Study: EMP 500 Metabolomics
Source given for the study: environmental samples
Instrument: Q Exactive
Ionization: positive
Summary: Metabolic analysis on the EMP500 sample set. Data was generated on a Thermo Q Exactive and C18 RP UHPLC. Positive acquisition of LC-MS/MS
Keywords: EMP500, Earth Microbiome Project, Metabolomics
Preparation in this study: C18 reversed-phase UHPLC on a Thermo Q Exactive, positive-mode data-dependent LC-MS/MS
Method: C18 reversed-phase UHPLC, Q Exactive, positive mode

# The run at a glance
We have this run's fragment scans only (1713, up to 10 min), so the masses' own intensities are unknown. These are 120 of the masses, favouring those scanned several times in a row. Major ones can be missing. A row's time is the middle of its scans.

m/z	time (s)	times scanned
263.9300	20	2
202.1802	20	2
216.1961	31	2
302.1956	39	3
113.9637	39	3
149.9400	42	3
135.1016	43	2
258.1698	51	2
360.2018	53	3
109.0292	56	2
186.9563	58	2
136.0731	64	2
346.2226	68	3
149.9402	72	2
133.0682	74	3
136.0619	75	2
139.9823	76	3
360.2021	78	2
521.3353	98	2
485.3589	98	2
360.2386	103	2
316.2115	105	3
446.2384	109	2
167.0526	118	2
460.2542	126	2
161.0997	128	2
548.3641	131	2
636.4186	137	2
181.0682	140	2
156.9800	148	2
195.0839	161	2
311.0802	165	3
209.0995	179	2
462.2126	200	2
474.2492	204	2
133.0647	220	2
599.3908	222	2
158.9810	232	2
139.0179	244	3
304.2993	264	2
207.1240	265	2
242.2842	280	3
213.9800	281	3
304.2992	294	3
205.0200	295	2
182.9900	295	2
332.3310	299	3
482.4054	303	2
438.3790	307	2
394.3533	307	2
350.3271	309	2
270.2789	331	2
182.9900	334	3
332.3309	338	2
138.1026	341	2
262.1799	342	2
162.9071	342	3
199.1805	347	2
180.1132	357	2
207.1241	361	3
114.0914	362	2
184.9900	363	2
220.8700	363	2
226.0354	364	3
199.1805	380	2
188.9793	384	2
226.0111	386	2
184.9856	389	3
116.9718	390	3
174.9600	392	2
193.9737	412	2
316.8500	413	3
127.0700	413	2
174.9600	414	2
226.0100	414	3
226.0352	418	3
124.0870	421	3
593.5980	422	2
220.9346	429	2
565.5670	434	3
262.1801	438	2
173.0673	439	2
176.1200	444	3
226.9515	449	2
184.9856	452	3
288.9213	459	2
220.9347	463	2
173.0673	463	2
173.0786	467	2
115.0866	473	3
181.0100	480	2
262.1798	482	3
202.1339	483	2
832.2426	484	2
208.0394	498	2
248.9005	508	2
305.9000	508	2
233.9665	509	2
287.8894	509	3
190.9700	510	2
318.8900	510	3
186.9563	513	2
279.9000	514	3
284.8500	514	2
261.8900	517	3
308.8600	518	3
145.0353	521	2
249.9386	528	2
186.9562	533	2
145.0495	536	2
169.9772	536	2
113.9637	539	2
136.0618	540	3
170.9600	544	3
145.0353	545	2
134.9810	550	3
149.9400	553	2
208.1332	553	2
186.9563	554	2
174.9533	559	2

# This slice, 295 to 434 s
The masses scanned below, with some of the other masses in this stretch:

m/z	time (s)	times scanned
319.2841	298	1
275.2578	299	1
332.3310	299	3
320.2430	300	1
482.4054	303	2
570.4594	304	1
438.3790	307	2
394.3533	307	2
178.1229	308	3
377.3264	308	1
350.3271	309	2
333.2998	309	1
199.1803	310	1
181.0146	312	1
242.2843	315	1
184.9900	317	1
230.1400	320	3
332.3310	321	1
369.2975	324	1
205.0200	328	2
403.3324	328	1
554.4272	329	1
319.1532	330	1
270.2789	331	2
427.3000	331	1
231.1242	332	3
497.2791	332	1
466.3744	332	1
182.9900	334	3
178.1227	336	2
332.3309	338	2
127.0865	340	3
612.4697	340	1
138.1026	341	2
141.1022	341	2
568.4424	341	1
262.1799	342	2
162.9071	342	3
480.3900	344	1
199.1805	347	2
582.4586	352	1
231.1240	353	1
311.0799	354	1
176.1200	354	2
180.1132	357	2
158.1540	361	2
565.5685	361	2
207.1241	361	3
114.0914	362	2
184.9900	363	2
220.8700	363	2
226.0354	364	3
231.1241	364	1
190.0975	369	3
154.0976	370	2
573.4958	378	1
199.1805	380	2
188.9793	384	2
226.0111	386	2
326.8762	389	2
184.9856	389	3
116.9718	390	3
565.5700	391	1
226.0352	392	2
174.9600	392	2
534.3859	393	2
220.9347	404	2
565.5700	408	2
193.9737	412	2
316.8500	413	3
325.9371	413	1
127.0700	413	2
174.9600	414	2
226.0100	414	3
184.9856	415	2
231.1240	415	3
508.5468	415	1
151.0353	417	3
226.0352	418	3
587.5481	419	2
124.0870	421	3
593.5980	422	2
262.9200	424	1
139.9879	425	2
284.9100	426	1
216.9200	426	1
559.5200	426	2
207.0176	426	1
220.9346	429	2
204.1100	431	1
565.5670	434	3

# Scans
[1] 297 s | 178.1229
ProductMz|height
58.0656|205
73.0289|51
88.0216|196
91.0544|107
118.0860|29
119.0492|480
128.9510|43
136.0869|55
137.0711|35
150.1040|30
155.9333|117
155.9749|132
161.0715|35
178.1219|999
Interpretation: The ion is C11H16NO+. Estimated probability 1.00.
Peak assignments:
m/z 178.1219 C11H16NO+ (precursor)
m/z 119.0492 C8H7O+ (loss of C3H9N)
m/z 91.0544 C7H7+ (loss of C4H9NO)
m/z 58.0656 C3H8N+
Structure candidates for C11H16NO [M]+, most likely first:
trimethyl(phenacyl)azanium, C[N+](C)(C)CC(=O)c1ccccc1, p=0.40
(2-formylphenyl)methyl-trimethylazanium, C[N+](C)(C)Cc1ccccc1C=O, p=0.14
(3-formylphenyl)methyl-trimethylazanium, C[N+](C)(C)Cc1cccc(C=O)c1, p=0.10
(4-formylphenyl)methyl-trimethylazanium, C[N+](C)(C)Cc1ccc(C=O)cc1, p=0.03
none of these, p=0.33

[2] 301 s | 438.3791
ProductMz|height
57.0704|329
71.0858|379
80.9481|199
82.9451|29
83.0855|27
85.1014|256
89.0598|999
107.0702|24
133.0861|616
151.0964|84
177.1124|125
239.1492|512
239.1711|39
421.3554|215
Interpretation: Ion C23H52NO6+, likely [M+NH4]+ of C23H48O6; structure open. Estimated probability 0.98. Likely class: Organooxygen compounds.
Peak assignments:
m/z 239.1492 C10H23O6+
m/z 151.0964 C6H15O4+
m/z 85.1014 C6H13+
m/z 71.0858 C5H11+
m/z 57.0704 C4H9+

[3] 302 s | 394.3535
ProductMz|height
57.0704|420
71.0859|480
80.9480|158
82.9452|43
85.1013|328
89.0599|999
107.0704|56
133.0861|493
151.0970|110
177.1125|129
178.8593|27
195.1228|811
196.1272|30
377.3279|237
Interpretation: Ion C21H48NO5+, likely [M+NH4]+ of C21H44O5; structure open. Estimated probability 0.98. Likely class: Organooxygen compounds.
Peak assignments:
m/z 377.3279 C21H45O5+ (loss of NH3)
m/z 195.1228 C8H19O5+
m/z 151.0970 C6H15O4+
m/z 107.0704 C4H11O3+
m/z 85.1013 C6H13+
m/z 71.0859 C5H11+
m/z 57.0704 C4H9+

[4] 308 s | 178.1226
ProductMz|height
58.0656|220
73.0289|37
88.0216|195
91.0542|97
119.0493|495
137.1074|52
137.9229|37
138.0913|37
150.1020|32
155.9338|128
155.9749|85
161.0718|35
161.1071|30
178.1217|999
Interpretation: The ion is C11H16NO+. Estimated probability 1.00.
Peak assignments:
m/z 178.1217 C11H16NO+ (precursor)
m/z 138.0913 C8H12NO+ (loss of C3H4)
m/z 119.0493 C8H7O+ (loss of C3H9N)
m/z 91.0542 C7H7+ (loss of C4H9NO)
m/z 58.0656 C3H8N+
Structure candidates for C11H16NO [M]+, most likely first:
trimethyl(phenacyl)azanium, C[N+](C)(C)CC(=O)c1ccccc1, p=0.40
(2-formylphenyl)methyl-trimethylazanium, C[N+](C)(C)Cc1ccccc1C=O, p=0.14
(3-formylphenyl)methyl-trimethylazanium, C[N+](C)(C)Cc1cccc(C=O)c1, p=0.10
(4-formylphenyl)methyl-trimethylazanium, C[N+](C)(C)Cc1ccc(C=O)cc1, p=0.03
none of these, p=0.33

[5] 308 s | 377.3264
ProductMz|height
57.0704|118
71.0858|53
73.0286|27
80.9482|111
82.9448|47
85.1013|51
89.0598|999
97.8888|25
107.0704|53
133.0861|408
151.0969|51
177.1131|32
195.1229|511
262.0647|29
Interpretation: Appears at about the same time as scan 3, and the two masses fit one molecule, C21H44O5, as [M+NH4]+ there and [M+H]+ here. Tentatively 2-[2-[2-(2-tridecoxyethoxy)ethoxy]ethoxy]ethanol, CCCCCCCCCCCCCOCCOCCOCCOCCO or a related isomer (C21H44O5, [M+H]+). Estimated probability 0.57. Likely class: Organooxygen compounds.
Peak assignments:
m/z 195.1229 C8H19O5+
m/z 151.0969 C6H15O4+
m/z 107.0704 C4H11O3+
m/z 85.1013 C6H13+
m/z 71.0858 C5H11+
m/z 57.0704 C4H9+

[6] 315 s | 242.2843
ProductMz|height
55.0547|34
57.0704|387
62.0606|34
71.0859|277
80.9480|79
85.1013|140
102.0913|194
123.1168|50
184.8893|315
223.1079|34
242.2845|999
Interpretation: The ion is C16H36N+. Estimated probability 1.00.
Peak assignments:
m/z 242.2845 C16H36N+ (precursor)
m/z 85.1013 C6H13+
m/z 71.0859 C5H11+
m/z 57.0704 C4H9+
m/z 55.0547 C4H7+

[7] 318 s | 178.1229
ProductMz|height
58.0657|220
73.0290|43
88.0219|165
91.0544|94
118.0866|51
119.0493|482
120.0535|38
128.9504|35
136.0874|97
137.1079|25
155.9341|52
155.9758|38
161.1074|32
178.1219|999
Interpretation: The ion is C11H16NO+. Estimated probability 1.00.
Peak assignments:
m/z 178.1219 C11H16NO+ (precursor)
m/z 136.0874 C9H12O+•
m/z 119.0493 C8H7O+ (loss of C3H9N)
m/z 91.0544 C7H7+ (loss of C4H9NO)
m/z 58.0657 C3H8N+
Structure candidates for C11H16NO [M]+, most likely first:
trimethyl(phenacyl)azanium, C[N+](C)(C)CC(=O)c1ccccc1, p=0.40
(2-formylphenyl)methyl-trimethylazanium, C[N+](C)(C)Cc1ccccc1C=O, p=0.14
(3-formylphenyl)methyl-trimethylazanium, C[N+](C)(C)Cc1cccc(C=O)c1, p=0.10
(4-formylphenyl)methyl-trimethylazanium, C[N+](C)(C)Cc1ccc(C=O)cc1, p=0.03
none of these, p=0.33

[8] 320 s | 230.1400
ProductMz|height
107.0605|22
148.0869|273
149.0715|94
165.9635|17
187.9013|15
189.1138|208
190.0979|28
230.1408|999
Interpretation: The ion is C12H16N5+. Estimated probability 0.94.
Peak assignments:
m/z 230.1408 C12H16N5+ (precursor)
m/z 189.1138 C10H13N4+ (loss of C2H3N)
m/z 148.0869 C8H10N3+ (loss of C4H6N2)
m/z 107.0605 C6H7N2+

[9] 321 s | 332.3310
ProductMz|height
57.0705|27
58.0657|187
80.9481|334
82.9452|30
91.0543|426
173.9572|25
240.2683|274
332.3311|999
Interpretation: [M]+ of C23H42N: Benzyl-dimethyl-tetradecylammonium, CCCCCCCCCCCCCC[N+](C)(C)Cc1ccccc1, or an isomer much like it. Estimated probability 0.99.
Peak assignments:
m/z 332.3311 C23H42N+ (precursor)
m/z 240.2683 C16H34N+ (loss of C7H8)
m/z 91.0543 C7H7+
m/z 58.0657 C3H8N+
m/z 57.0705 C4H9+

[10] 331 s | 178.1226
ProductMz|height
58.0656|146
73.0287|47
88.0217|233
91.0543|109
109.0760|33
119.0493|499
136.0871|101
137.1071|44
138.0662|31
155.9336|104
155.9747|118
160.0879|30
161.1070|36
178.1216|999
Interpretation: The ion is C11H16NO+. Estimated probability 1.00.
Peak assignments:
m/z 178.1216 C11H16NO+ (precursor)
m/z 119.0493 C8H7O+ (loss of C3H9N)
m/z 91.0543 C7H7+ (loss of C4H9NO)
m/z 58.0656 C3H8N+
Structure candidates for C11H16NO [M]+, most likely first:
trimethyl(phenacyl)azanium, C[N+](C)(C)CC(=O)c1ccccc1, p=0.40
(2-formylphenyl)methyl-trimethylazanium, C[N+](C)(C)Cc1ccccc1C=O, p=0.14
(3-formylphenyl)methyl-trimethylazanium, C[N+](C)(C)Cc1cccc(C=O)c1, p=0.10
(4-formylphenyl)methyl-trimethylazanium, C[N+](C)(C)Cc1ccc(C=O)cc1, p=0.03
none of these, p=0.33

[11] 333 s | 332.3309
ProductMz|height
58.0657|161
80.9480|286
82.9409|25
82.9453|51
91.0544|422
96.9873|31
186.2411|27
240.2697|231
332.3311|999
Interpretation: [M]+ of C23H42N: Benzyl-dimethyl-tetradecylammonium, CCCCCCCCCCCCCC[N+](C)(C)Cc1ccccc1, or an isomer much like it. Estimated probability 0.99. Likely class: Benzene and substituted derivatives.
Peak assignments:
m/z 332.3311 C23H42N+ (precursor)
m/z 240.2697 C16H34N+ (loss of C7H8)
m/z 91.0544 C7H7+
m/z 58.0657 C3H8N+

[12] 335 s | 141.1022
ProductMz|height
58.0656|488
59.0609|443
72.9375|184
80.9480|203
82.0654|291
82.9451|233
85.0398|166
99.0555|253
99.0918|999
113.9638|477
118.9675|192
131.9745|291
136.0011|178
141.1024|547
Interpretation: Ion C7H13N2O+, likely [M+H]+ of C7H12N2O; structure open. Estimated probability 0.93.
Peak assignments:
m/z 141.1024 C7H13N2O+ (precursor)
m/z 99.0918 C5H11N2+ (loss of C2H2O)
m/z 99.0555 C4H7N2O+ (loss of C3H6)
m/z 85.0398 C3H5N2O+ (loss of C4H8)
m/z 82.0654 C5H8N+ (loss of C2H5NO)
m/z 59.0609 C2H7N2+ (loss of C5H6O)
m/z 58.0656 C3H8N+ (loss of C4H5NO)

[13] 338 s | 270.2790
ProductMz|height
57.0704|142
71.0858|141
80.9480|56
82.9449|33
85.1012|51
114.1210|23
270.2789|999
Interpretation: The ion is C17H36NO+. Estimated probability 0.99.
Peak assignments:
m/z 270.2789 C17H36NO+ (precursor)
m/z 85.1012 C6H13+
m/z 71.0858 C5H11+
m/z 57.0704 C4H9+

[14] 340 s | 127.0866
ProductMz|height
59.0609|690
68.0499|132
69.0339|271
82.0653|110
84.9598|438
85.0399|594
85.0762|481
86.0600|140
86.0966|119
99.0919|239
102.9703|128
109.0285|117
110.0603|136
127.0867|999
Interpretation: The ion is C6H11N2O+. Estimated probability 0.97.
Peak assignments:
m/z 127.0867 C6H11N2O+ (precursor)
m/z 110.0603 C6H8NO+ (loss of NH3)
m/z 99.0919 C5H11N2+ (loss of CO)
m/z 86.0600 C4H8NO+ (loss of C2H3N)
m/z 85.0762 C4H9N2+ (loss of C2H2O)
m/z 85.0399 C3H5N2O+ (loss of C3H6)
m/z 82.0653 C5H8N+ (loss of CH3NO)
m/z 69.0339 C4H5O+ (loss of C2H6N2)
m/z 68.0499 C4H6N+ (loss of C2H5NO)
m/z 59.0609 C2H7N2+ (loss of C4H4O)

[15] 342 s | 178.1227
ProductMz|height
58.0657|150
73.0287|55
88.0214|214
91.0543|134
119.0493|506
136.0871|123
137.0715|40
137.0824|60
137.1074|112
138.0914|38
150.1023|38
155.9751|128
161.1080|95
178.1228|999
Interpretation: The ion is C11H16NO+. Estimated probability 1.00.
Peak assignments:
m/z 178.1228 C11H16NO+ (precursor)
m/z 138.0914 C8H12NO+ (loss of C3H4)
m/z 119.0493 C8H7O+ (loss of C3H9N)
m/z 91.0543 C7H7+ (loss of C4H9NO)
m/z 58.0657 C3H8N+
Structure candidates for C11H16NO [M]+, most likely first:
trimethyl(phenacyl)azanium, C[N+](C)(C)CC(=O)c1ccccc1, p=0.40
(2-formylphenyl)methyl-trimethylazanium, C[N+](C)(C)Cc1ccccc1C=O, p=0.14
(3-formylphenyl)methyl-trimethylazanium, C[N+](C)(C)Cc1cccc(C=O)c1, p=0.10
(4-formylphenyl)methyl-trimethylazanium, C[N+](C)(C)Cc1ccc(C=O)cc1, p=0.03
none of these, p=0.33

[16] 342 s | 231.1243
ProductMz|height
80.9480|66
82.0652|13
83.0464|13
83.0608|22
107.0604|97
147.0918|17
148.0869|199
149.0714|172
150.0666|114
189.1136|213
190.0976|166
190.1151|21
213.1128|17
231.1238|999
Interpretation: The ion is C12H15N4O+. Estimated probability 1.00.
Peak assignments:
m/z 231.1238 C12H15N4O+ (precursor)
m/z 213.1128 C12H13N4+ (loss of H2O)
m/z 190.0976 C10H12N3O+ (loss of C2H3N)
m/z 189.1136 C10H13N4+ (loss of C2H2O)
m/z 150.0666 C7H8N3O+ (loss of C5H7N)
m/z 149.0714 C8H9N2O+ (loss of C4H6N2)
m/z 148.0869 C8H10N3+ (loss of C4H5NO)
m/z 147.0918 C9H11N2+ (loss of C3H4N2O)
m/z 107.0604 C6H7N2+
m/z 83.0608 C4H7N2+
m/z 82.0652 C5H8N+

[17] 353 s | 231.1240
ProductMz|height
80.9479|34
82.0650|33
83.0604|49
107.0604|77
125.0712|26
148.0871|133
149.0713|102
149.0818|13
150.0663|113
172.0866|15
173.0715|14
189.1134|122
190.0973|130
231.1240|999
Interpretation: The ion is C12H15N4O+. Estimated probability 1.00.
Peak assignments:
m/z 231.1240 C12H15N4O+ (precursor)
m/z 190.0973 C10H12N3O+ (loss of C2H3N)
m/z 189.1134 C10H13N4+ (loss of C2H2O)
m/z 173.0715 C10H9N2O+ (loss of C2H6N2)
m/z 172.0866 C10H10N3+ (loss of C2H5NO)
m/z 150.0663 C7H8N3O+ (loss of C5H7N)
m/z 149.0818 C7H9N4+ (loss of C5H6O)
m/z 149.0713 C8H9N2O+ (loss of C4H6N2)
m/z 148.0871 C8H10N3+ (loss of C4H5NO)
m/z 125.0712 C6H9N2O+
m/z 107.0604 C6H7N2+
m/z 83.0604 C4H7N2+
m/z 82.0650 C5H8N+

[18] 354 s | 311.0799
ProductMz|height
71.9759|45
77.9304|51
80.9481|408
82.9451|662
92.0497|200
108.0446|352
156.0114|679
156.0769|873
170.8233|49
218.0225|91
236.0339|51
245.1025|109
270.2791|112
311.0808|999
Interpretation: Likely Sulfadimethoxine, COc1cc(NS(=O)(=O)c2ccc(N)cc2)nc(OC)n1 or a close isomer (C12H14N4O4S, [M+H]+). Estimated probability 0.87. Likely class: Benzene and substituted derivatives.
Peak assignments:
m/z 311.0808 C12H15N4O4S+ (precursor)
m/z 245.1025 C12H13N4O2+ (loss of H2O2S)
m/z 218.0225 C6H8N3O4S+ (loss of C6H7N)
m/z 156.0769 C6H10N3O2+
m/z 156.0114 C6H6NO2S+
m/z 108.0446 C6H6NO+
m/z 92.0497 C6H6N+
Structure candidates for C12H14N4O4S [M+H]+, most likely first:
Sulfadimethoxine, COc1cc(NS(=O)(=O)c2ccc(N)cc2)nc(OC)n1, p=0.38
Sulfadoxine, COc1ncnc(NS(=O)(=O)c2ccc(N)cc2)c1OC, p=0.07
sulphamoprine, COc1cc(OC)nc(NS(=O)(=O)c2ccc(N)cc2)n1, p=0.06
none of these, p=0.49

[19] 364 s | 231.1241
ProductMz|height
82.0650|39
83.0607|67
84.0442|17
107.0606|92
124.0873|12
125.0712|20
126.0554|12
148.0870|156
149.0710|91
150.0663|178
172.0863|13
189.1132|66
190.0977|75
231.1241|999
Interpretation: The ion is C12H15N4O+. Estimated probability 0.97.
Peak assignments:
m/z 231.1241 C12H15N4O+ (precursor)
m/z 190.0977 C10H12N3O+ (loss of C2H3N)
m/z 189.1132 C10H13N4+ (loss of C2H2O)
m/z 172.0863 C10H10N3+ (loss of C2H5NO)
m/z 150.0663 C7H8N3O+ (loss of C5H7N)
m/z 149.0710 C8H9N2O+ (loss of C4H6N2)
m/z 148.0870 C8H10N3+ (loss of C4H5NO)
m/z 125.0712 C6H9N2O+
m/z 124.0873 C6H10N3+
m/z 107.0606 C6H7N2+
m/z 84.0442 C4H6NO+
m/z 83.0607 C4H7N2+
m/z 82.0650 C5H8N+

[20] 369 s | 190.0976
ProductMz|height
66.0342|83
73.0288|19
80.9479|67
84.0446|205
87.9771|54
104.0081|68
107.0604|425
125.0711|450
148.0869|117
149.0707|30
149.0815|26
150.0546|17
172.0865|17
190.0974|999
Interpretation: Ion C10H12N3O+, likely [M+H]+ of C10H11N3O; structure open. Estimated probability 0.90.
Peak assignments:
m/z 190.0974 C10H12N3O+ (precursor)
m/z 149.0707 C8H9N2O+ (loss of C2H3N)
m/z 148.0869 C8H10N3+ (loss of C2H2O)
m/z 125.0711 C6H9N2O+ (loss of C4H3N)
m/z 107.0604 C6H7N2+ (loss of C4H5NO)
m/z 84.0446 C4H6NO+
m/z 66.0342 C4H4N+
Structure candidates for C10H11N3O [M+H]+, most likely first:
Cc1cc(C)n2c(=O)cc(C)nc2n1 (in silico), p=0.16
none of these, p=0.84

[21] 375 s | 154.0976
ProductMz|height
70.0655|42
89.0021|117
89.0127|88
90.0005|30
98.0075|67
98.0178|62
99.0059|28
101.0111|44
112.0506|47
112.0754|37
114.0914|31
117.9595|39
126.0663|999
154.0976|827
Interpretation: The ion is C7H12N3O+. Estimated probability 1.00.
Peak assignments:
m/z 154.0976 C7H12N3O+ (precursor)
m/z 126.0663 C5H8N3O+ (loss of C2H4)
m/z 112.0506 C4H6N3O+ (loss of C3H6)
m/z 70.0655 C4H8N+ (loss of C3H4N2O)

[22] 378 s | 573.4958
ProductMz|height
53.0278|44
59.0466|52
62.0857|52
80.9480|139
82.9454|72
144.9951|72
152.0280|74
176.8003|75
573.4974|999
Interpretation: Tentative composition C34H66N2NaO3+. This ion alone may not settle the call.

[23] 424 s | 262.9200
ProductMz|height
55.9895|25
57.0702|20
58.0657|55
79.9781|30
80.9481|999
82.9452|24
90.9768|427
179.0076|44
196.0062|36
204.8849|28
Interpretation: Likely inorganic or metal-containing ion. Estimated probability 0.80.

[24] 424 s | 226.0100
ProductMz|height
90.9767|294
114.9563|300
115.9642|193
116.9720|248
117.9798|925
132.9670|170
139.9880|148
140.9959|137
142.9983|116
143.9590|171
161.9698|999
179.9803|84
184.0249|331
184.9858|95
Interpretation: Likely inorganic or metal-containing ion. Estimated probability 0.80.

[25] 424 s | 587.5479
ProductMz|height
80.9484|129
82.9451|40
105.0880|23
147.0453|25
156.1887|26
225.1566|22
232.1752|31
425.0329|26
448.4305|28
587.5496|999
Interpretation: The ion is C36H72N2NaO2+. This ion alone may not settle the call.

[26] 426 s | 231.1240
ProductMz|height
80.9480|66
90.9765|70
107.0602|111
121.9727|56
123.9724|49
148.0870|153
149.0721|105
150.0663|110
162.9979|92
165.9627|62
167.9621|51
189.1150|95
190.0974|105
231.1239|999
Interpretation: The ion is C12H15N4O+. A better scan would help confirm this.

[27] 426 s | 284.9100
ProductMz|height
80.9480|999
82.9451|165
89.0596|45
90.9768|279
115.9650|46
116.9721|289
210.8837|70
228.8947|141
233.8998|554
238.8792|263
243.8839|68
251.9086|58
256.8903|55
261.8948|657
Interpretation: Likely inorganic or metal-containing ion. Estimated probability 0.80.

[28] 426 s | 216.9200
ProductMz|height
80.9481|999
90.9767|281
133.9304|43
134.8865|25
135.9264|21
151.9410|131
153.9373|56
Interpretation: Likely inorganic or metal-containing ion. Estimated probability 0.80.

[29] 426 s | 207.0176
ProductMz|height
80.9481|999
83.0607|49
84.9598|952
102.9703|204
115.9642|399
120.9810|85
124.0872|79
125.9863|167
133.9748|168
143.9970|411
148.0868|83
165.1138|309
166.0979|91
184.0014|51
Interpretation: Likely inorganic or metal-containing ion. Estimated probability 0.80.

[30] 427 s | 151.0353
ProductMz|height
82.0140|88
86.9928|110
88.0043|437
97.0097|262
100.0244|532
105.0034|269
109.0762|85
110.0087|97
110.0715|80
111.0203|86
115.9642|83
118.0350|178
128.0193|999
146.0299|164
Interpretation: Probably not a sample metabolite as such: magnesium adduct ion, MgC5H7N2O2+. Estimated probability 0.81.

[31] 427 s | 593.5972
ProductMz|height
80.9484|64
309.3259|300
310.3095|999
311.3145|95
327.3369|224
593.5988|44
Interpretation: Likely CCCCCCCCCCCCCCCCCC(=O)NCCNC(=O)CCCCCCCCCCCCCCCCC or a close isomer (C38H76N2O2, [M+H]+). Estimated probability 0.75. Likely class: Fatty Acyls.
Peak assignments:
m/z 593.5988 C38H77N2O2+ (precursor)
m/z 327.3369 C20H43N2O+
m/z 310.3095 C20H40NO+
m/z 309.3259 C20H41N2+

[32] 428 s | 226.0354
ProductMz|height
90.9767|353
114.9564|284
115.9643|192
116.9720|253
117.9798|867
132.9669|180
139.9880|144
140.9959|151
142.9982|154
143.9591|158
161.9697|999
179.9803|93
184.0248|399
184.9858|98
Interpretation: Likely inorganic or metal-containing ion. Estimated probability 0.80.

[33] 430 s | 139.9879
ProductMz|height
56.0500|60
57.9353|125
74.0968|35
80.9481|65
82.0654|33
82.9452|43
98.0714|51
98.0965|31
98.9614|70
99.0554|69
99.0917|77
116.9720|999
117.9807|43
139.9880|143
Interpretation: Probably not a sample metabolite as such: nickel adduct ion, NiC4H6N2+. Estimated probability 0.60.

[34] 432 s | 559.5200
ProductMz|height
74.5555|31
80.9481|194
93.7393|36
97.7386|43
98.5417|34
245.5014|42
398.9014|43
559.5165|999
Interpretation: Likely inorganic or metal-containing ion. A better scan would help confirm this. Estimated probability 0.78.

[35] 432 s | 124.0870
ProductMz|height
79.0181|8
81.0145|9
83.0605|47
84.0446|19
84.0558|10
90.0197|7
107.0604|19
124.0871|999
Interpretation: The ion is C6H10N3+. Estimated probability 1.00. Likely class: Diazines.
Peak assignments:
m/z 124.0871 C6H10N3+ (precursor)
m/z 107.0604 C6H7N2+ (loss of NH3)
m/z 84.0558 C3H6N3+ (loss of C3H4)
m/z 83.0605 C4H7N2+ (loss of C2H3N)

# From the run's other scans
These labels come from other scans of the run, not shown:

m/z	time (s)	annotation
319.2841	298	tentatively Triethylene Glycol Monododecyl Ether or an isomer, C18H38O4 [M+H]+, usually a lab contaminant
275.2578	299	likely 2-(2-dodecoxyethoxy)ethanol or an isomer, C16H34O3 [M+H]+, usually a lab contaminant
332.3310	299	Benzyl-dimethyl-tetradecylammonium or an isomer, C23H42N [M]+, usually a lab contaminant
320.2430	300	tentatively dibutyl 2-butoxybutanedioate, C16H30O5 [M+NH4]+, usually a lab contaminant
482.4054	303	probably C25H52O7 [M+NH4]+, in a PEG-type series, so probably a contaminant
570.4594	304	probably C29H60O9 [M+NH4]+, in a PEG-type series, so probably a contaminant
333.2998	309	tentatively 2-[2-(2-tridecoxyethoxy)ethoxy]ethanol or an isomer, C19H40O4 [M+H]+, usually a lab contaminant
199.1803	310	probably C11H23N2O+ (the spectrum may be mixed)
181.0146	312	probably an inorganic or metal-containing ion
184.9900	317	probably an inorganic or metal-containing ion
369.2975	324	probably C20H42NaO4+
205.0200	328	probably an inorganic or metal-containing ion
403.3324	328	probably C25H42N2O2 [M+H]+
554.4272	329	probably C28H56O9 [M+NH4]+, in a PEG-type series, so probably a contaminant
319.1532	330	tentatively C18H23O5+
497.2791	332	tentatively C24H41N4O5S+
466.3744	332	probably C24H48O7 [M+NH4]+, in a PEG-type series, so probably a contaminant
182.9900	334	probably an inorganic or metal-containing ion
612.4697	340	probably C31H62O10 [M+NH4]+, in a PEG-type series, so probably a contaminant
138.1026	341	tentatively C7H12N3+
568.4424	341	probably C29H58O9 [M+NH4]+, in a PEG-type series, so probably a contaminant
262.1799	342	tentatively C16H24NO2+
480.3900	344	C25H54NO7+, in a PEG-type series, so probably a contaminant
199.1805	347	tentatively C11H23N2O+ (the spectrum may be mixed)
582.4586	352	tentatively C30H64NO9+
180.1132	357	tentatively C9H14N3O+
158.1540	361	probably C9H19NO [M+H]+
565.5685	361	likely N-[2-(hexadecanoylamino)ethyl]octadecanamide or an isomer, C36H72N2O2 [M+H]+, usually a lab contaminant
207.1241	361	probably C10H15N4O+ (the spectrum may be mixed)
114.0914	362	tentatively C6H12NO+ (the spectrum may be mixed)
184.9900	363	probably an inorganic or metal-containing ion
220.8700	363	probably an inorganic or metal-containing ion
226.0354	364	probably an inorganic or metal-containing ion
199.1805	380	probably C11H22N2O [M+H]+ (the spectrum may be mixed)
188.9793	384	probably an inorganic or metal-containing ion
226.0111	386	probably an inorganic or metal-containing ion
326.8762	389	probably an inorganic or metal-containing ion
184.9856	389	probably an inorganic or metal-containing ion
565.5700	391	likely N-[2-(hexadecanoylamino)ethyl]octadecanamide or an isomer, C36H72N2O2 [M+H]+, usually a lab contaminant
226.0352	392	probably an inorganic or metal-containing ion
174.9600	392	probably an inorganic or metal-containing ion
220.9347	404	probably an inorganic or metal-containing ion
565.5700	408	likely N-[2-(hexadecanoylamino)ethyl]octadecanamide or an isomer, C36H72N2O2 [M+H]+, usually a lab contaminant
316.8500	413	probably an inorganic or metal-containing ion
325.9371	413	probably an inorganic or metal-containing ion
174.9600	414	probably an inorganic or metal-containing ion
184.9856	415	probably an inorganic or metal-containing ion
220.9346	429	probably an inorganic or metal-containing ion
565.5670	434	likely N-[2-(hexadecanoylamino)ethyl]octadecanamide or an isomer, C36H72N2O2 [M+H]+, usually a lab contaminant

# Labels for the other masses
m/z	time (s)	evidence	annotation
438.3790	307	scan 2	probably C23H48O6 [M+NH4]+, in a PEG-type series, so probably a contaminant
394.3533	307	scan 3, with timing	probably [M+NH4]+ of the molecule that gives 377.3264 (C21H44O5), usually a lab contaminant
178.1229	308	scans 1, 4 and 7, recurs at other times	C11H16NO+ (perhaps background, or a peak's tail)
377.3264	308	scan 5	tentatively 2-[2-[2-(2-tridecoxyethoxy)ethoxy]ethoxy]ethanol or an isomer, C21H44O5 [M+H]+, usually a lab contaminant
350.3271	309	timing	probably [M+NH4]+ of the molecule that gives 333.2998 (tentatively 2-[2-(2-tridecoxyethoxy)ethoxy]ethanol or an isomer), usually a lab contaminant
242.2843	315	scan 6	C16H36N+
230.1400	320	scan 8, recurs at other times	C12H16N5+ (perhaps background, or a peak's tail)
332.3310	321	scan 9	Benzyl-dimethyl-tetradecylammonium or an isomer, C23H42N [M]+, usually a lab contaminant
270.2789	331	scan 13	C17H36NO+
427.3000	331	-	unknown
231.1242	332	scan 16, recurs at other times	C12H15N4O+ (perhaps background, or a peak's tail)
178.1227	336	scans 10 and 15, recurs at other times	C11H16NO+ (perhaps background, or a peak's tail)
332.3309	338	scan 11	Benzyl-dimethyl-tetradecylammonium or an isomer, C23H42N [M]+, usually a lab contaminant
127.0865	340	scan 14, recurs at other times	C6H11N2O+ (perhaps background, or a peak's tail)
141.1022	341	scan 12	probably C7H12N2O [M+H]+
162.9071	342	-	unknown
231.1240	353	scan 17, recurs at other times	C12H15N4O+ (perhaps background, or a peak's tail)
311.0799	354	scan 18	likely Sulfadimethoxine or an isomer, C12H14N4O4S [M+H]+, often an added standard
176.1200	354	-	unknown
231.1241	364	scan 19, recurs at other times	C12H15N4O+ (perhaps background, or a peak's tail)
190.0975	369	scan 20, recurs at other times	probably C10H11N3O [M+H]+ (perhaps background, or a peak's tail)
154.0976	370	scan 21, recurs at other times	C7H12N3O+ (perhaps background, or a peak's tail)
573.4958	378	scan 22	tentatively C34H66N2NaO3+
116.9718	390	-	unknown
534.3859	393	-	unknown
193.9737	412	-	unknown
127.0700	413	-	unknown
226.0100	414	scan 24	probably an inorganic or metal-containing ion
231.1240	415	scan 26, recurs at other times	probably C12H15N4O+ (perhaps background, or a peak's tail)
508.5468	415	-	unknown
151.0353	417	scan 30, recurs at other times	probably a magnesium adduct ion (perhaps background, or a peak's tail)
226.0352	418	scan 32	probably an inorganic or metal-containing ion
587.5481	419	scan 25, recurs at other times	probably C36H72N2NaO2+ (perhaps background, or a peak's tail)
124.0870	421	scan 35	C6H10N3+
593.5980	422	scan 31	likely CCCCCCCCCCCCCCCCCC(=O)NCCNC(=O)CCCCCCCCCCCCCCCCC or an isomer, C38H76N2O2 [M+H]+, usually a lab contaminant
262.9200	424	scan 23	probably an inorganic or metal-containing ion
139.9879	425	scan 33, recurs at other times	probably a nickel adduct ion (perhaps background, or a peak's tail)
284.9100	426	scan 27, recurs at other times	probably an inorganic or metal-containing ion (perhaps background, or a peak's tail)
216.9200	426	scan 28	probably an inorganic or metal-containing ion
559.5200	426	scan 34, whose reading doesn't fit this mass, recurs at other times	unknown (perhaps background, or a peak's tail)
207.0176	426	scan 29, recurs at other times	probably an inorganic or metal-containing ion (perhaps background, or a peak's tail)
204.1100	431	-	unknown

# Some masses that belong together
- At 308 s, 2 masses probably come from one molecule, tentatively 2-[2-[2-(2-tridecoxyethoxy)ethoxy]ethoxy]ethanol or an isomer (C21H44O5), usually a lab contaminant: 377.3264 [M+H]+ and 394.3533 [M+NH4]+.
- At 309 s, 2 masses probably come from one molecule, tentatively 2-[2-(2-tridecoxyethoxy)ethoxy]ethanol or an isomer (C19H40O4), usually a lab contaminant: 333.2998 [M+H]+ and 350.3271 [M+NH4]+.